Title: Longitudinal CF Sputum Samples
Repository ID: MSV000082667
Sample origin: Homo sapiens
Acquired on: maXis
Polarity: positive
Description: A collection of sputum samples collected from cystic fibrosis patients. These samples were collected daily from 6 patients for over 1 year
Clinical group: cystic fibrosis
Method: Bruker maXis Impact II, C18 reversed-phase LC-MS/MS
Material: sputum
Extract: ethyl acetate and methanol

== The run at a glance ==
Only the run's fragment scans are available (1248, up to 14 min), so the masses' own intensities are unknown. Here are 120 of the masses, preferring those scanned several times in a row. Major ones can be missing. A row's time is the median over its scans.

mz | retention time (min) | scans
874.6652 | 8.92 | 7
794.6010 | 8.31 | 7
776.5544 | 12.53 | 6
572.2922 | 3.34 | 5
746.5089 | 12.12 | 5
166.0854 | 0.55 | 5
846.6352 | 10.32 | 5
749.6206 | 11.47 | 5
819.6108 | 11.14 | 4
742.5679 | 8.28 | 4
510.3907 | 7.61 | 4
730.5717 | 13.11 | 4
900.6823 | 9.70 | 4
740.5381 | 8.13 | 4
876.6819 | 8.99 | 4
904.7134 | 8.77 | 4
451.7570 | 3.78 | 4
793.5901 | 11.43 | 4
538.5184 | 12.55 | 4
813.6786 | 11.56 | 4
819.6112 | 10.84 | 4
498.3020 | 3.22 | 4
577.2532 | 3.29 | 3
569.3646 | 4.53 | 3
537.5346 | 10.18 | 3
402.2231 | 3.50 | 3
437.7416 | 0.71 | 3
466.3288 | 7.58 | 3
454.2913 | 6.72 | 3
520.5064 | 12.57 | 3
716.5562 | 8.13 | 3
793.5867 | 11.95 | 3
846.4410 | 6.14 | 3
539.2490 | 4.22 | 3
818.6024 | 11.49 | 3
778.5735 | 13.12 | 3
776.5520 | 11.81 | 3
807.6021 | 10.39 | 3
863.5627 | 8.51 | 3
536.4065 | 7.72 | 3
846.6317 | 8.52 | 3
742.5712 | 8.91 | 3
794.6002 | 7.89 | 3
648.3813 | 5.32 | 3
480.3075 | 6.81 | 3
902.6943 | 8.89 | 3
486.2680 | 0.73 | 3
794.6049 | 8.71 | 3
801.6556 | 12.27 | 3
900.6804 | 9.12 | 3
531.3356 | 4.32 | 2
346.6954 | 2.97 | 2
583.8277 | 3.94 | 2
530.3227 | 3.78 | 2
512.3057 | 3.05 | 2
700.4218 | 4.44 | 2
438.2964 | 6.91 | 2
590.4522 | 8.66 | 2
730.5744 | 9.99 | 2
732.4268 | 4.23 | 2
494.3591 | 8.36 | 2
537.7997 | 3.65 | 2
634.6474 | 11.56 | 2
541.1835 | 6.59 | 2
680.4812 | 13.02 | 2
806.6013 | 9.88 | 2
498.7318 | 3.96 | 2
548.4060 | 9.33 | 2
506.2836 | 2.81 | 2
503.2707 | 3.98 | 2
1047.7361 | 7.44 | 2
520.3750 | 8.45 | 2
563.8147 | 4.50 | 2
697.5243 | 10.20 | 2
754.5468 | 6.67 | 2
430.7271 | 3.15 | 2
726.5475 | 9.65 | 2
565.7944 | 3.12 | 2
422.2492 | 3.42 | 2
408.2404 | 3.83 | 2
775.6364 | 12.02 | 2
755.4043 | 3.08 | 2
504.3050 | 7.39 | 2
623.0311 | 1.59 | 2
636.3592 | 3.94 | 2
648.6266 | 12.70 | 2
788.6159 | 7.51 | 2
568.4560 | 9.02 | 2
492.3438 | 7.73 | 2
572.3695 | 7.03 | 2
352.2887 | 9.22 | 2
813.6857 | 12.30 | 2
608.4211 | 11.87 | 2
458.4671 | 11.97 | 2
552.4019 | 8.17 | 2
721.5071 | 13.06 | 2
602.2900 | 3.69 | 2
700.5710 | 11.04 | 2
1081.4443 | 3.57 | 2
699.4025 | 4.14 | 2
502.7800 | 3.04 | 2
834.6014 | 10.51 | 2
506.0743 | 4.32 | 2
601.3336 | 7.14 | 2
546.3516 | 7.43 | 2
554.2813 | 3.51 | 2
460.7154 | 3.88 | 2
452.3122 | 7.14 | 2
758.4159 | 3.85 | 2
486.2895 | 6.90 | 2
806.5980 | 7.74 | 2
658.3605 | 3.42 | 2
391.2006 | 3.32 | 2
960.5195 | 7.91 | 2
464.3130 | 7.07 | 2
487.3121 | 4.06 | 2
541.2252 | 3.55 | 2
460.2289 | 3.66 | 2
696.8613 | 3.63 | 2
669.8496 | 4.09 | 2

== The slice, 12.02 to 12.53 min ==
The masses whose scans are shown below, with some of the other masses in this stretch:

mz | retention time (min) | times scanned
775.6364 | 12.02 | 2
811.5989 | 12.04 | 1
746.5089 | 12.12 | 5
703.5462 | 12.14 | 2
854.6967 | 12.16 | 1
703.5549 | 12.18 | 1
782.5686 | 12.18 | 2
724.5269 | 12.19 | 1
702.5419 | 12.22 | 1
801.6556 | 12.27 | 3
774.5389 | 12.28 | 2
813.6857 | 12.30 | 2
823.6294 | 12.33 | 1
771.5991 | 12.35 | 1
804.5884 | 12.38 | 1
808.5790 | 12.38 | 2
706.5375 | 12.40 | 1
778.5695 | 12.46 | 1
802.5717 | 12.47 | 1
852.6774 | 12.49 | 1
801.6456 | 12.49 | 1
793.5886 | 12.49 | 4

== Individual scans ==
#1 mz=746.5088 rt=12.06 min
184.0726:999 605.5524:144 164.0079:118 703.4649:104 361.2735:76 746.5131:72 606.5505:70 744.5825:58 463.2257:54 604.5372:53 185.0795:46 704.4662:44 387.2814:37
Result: Tentative composition C43H73NO7P+. Class: Glycerophospholipids. A better scan would help confirm this.

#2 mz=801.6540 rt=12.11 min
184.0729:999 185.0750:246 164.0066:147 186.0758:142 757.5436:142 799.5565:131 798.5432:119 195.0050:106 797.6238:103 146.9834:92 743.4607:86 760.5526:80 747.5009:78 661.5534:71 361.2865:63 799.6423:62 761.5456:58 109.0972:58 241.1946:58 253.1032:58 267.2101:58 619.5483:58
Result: Probably PC O-38:2, C46H90NO7P, as [M+H]+. What was isolated is the M+1 isotope of that ion.

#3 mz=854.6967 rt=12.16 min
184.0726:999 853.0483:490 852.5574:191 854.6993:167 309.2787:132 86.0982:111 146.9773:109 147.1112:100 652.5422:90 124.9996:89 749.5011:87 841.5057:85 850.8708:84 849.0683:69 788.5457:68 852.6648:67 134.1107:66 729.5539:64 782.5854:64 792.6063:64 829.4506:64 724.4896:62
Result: Likely formula C50H96NO7P ([M+H]+, ion C50H97NO7P+). Class: Glycerophospholipids.

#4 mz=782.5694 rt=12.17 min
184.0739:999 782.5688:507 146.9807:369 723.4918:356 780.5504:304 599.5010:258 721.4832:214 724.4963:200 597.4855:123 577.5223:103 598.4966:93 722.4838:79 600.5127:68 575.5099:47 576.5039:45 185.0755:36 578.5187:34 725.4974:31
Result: Precursor loses C3H9N to 723.4918. Assigned product ions: 723.4918 C41H72O8P+, 599.5010 C39H67O4+, 576.5039 C33H71NO4P+, 575.5099 C34H72O4P+. Tentative composition C44H81NO8P+. Class: Glycerophospholipids.

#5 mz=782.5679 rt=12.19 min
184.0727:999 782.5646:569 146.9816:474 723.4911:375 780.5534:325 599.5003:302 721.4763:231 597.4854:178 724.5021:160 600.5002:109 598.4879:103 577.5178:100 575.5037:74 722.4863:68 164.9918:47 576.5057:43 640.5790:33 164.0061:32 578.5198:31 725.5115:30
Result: Precursor loses C3H9N to 723.4911. Fragment formulas: 723.4911 C39H73NaO8P+, 146.9816 C2H5NaO4P+. Tentative composition C42H82NNaO8P+. Class: Glycerophospholipids.

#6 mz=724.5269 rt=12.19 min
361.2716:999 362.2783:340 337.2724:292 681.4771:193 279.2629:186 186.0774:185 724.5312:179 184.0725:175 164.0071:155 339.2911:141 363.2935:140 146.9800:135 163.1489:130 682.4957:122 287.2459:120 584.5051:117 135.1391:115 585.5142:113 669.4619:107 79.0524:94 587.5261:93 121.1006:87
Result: Fragments: 681.4771 C39H70O7P+, 362.2783 C19H41NO3P+, 361.2716 C23H37O3+, 337.2724 C21H37O3+. Likely formula C41H74NO7P ([M+H]+, ion C41H75NO7P+). Class: Glycerophospholipids.

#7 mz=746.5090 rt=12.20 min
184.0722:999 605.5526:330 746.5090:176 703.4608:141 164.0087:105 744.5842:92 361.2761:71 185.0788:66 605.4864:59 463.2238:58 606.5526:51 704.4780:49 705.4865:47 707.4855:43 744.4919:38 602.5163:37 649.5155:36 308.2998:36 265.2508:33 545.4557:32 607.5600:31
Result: Tentative composition C43H73NO7P+. Class: Glycerophospholipids. A better scan would help confirm this.

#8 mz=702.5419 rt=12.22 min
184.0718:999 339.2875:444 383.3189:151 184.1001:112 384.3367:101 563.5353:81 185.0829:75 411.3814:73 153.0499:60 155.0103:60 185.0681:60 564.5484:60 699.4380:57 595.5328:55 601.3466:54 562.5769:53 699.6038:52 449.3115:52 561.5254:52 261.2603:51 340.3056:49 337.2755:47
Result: Assigned product ions: 563.5353 C37H71O3+, 339.2875 C21H39O3+. Tentative composition C39H77NO7P+. Class: Glycerophospholipids.

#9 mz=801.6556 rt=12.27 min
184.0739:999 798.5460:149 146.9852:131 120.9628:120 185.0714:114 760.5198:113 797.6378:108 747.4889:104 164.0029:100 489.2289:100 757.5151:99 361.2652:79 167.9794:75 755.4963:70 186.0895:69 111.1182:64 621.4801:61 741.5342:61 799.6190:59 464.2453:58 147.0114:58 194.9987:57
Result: Tentative composition C46H91NO7P+. What was isolated is the M+1 isotope of that ion.

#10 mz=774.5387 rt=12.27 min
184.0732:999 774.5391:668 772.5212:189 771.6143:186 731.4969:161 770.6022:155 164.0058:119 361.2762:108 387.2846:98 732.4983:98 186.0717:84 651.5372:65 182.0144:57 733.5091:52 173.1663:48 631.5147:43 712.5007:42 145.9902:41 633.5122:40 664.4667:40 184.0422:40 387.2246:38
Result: Peaks explained: 731.4969 C43H72O7P+, 387.2846 C25H39O3+. Tentative composition C45H77NO7P+.

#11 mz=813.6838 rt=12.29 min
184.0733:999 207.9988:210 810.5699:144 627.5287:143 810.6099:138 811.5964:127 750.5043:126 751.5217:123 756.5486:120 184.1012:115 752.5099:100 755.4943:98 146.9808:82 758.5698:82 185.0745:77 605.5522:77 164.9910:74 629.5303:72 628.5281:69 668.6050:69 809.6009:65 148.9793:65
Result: Likely formula C47H93N2O6P ([M+H]+, ion C47H94N2O6P+). Class: Sphingolipids.

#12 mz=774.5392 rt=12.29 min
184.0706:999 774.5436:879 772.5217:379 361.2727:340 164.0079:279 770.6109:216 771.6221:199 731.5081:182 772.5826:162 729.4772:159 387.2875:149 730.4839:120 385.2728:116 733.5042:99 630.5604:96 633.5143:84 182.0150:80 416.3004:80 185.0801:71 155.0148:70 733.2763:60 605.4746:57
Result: Precursor loses C2H7N to 729.4772. Tentative composition C45H77NO7P+. Class: Glycerophospholipids. A better scan would help confirm this.

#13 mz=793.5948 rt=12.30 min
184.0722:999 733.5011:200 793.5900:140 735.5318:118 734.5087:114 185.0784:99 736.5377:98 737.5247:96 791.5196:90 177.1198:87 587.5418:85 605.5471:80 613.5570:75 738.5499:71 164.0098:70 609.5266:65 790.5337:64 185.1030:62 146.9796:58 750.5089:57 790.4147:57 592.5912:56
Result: A weak lead: PC O-38:6, C46H82NO7P, [M+H]+. What was isolated is the M+1 isotope of that ion.

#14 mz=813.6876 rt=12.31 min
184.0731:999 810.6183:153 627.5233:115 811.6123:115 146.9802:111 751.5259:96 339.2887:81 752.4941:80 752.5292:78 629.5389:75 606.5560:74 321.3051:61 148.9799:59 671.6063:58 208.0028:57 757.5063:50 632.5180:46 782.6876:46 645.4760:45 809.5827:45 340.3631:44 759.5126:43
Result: The ion is C47H94N2O6P+. A better scan would help confirm this.

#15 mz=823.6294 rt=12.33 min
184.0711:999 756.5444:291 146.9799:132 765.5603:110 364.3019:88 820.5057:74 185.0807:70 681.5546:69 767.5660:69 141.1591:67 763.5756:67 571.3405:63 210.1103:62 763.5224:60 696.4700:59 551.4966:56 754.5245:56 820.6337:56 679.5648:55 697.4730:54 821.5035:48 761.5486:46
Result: Assigned product ions: 767.5660 C43H80N2O7P+, 763.5756 C44H80N2O6P+, 185.0807 C9H13O4+. Tentative composition C47H88N2O7P+.

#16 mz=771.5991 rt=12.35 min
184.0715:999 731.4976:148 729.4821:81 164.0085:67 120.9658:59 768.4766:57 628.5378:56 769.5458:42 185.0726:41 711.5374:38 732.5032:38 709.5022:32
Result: Fragment formulas: 628.5378 C37H75NO4P+, 164.0085 C4H7NO4P+. A weak lead: SM 38:3;O3, C43H83N2O7P, [M+H]+.

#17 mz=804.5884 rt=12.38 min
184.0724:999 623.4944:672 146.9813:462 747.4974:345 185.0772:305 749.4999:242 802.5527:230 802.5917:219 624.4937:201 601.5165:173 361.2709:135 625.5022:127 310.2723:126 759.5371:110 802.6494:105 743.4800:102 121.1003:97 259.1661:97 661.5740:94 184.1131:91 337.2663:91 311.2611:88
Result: Fragments: 601.5165 C39H69O4+, 361.2709 C23H37O3+, 310.2723 C19H36NO2+, 121.1003 C9H13+. Tentative composition C47H83NO7P+.

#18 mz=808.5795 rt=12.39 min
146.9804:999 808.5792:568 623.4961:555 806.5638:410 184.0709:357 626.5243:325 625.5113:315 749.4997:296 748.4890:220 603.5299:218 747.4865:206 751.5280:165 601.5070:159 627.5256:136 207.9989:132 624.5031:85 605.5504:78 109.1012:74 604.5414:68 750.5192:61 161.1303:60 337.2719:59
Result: Precursor loses C3H9N to 749.4997. Assigned product ions: 749.4997 C41H75NaO8P+, 337.2719 C21H37O3+, 161.1303 C12H17+, 146.9804 C2H5NaO4P+, 109.1012 C8H13+. Tentative composition C44H84NNaO8P+. Class: Glycerophospholipids.

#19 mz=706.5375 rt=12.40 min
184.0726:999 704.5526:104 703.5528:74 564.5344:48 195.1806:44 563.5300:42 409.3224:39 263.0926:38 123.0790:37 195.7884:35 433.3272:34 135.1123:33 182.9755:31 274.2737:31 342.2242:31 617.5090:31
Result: [M+H]+ of PC 30:0, C38H76NO8P (rule-based lipid annotation).

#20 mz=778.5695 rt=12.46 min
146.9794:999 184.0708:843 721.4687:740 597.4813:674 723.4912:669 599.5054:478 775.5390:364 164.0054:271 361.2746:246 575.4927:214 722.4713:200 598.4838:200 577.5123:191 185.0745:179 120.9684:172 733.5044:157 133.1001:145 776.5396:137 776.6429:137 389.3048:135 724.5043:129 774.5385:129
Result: Tentative composition C45H81NO7P+. A better scan would help confirm this.

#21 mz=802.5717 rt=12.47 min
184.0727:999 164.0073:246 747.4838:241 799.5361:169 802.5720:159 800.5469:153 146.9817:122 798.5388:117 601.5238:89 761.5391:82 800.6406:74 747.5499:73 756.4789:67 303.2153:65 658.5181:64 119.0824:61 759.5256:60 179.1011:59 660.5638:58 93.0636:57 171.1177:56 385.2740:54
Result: Tentative composition C47H81NO7P+. A better scan would help confirm this.

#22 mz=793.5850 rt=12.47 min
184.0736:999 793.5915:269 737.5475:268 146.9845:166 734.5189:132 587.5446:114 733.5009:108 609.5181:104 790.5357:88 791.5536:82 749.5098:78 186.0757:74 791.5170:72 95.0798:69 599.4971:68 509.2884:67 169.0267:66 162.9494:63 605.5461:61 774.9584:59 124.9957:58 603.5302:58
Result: A weak lead: SM 40:6;O3, C45H81N2O7P, [M+H]+.

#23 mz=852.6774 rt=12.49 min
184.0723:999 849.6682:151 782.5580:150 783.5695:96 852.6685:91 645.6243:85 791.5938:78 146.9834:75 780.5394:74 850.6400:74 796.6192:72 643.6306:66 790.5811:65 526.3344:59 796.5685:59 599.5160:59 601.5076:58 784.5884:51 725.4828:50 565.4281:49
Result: Likely formula C50H94NO7P ([M+H]+, ion C50H95NO7P+). A better scan would help confirm this.

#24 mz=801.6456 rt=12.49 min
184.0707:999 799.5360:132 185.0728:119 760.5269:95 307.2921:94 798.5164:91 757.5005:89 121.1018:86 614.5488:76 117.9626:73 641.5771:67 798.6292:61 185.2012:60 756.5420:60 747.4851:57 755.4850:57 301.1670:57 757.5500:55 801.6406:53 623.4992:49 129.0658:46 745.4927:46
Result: Fragments: 185.2012 C11H25N2+, 129.0658 C5H9N2O2+. Tentative composition C45H90N2O7P+.

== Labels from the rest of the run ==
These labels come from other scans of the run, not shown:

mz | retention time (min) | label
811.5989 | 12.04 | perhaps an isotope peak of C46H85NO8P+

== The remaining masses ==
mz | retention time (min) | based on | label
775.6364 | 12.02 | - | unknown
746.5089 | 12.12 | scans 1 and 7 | tentatively C43H73NO7P+
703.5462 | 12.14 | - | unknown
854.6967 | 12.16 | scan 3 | probably C50H96NO7P [M+H]+
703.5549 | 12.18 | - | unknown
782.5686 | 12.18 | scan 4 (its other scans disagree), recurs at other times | tentatively C44H81NO8P+ (perhaps background, or a peak's tail)
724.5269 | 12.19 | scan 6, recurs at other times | probably C41H74NO7P [M+H]+ (perhaps background, or a peak's tail)
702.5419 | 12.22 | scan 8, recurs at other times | tentatively C39H77NO7P+ (perhaps background, or a peak's tail)
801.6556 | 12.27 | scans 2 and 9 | perhaps an isotope peak of C46H91NO7P+
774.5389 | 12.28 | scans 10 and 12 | tentatively C45H77NO7P+
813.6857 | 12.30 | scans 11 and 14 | probably C47H93N2O6P [M+H]+
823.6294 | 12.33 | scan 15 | tentatively C47H88N2O7P+
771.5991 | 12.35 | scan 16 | tentatively SM 38:3;O3, C43H83N2O7P [M+H]+
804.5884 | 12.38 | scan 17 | tentatively C47H83NO7P+
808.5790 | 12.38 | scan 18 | tentatively C44H84NNaO8P+
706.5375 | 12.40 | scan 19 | PC 30:0, C38H76NO8P [M+H]+
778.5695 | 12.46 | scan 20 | tentatively C45H81NO7P+
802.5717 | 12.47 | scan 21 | tentatively C47H81NO7P+
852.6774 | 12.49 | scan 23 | probably C50H94NO7P [M+H]+
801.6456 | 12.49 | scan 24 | tentatively C45H90N2O7P+
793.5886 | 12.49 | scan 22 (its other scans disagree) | tentatively SM 40:6;O3, C45H81N2O7P [M+H]+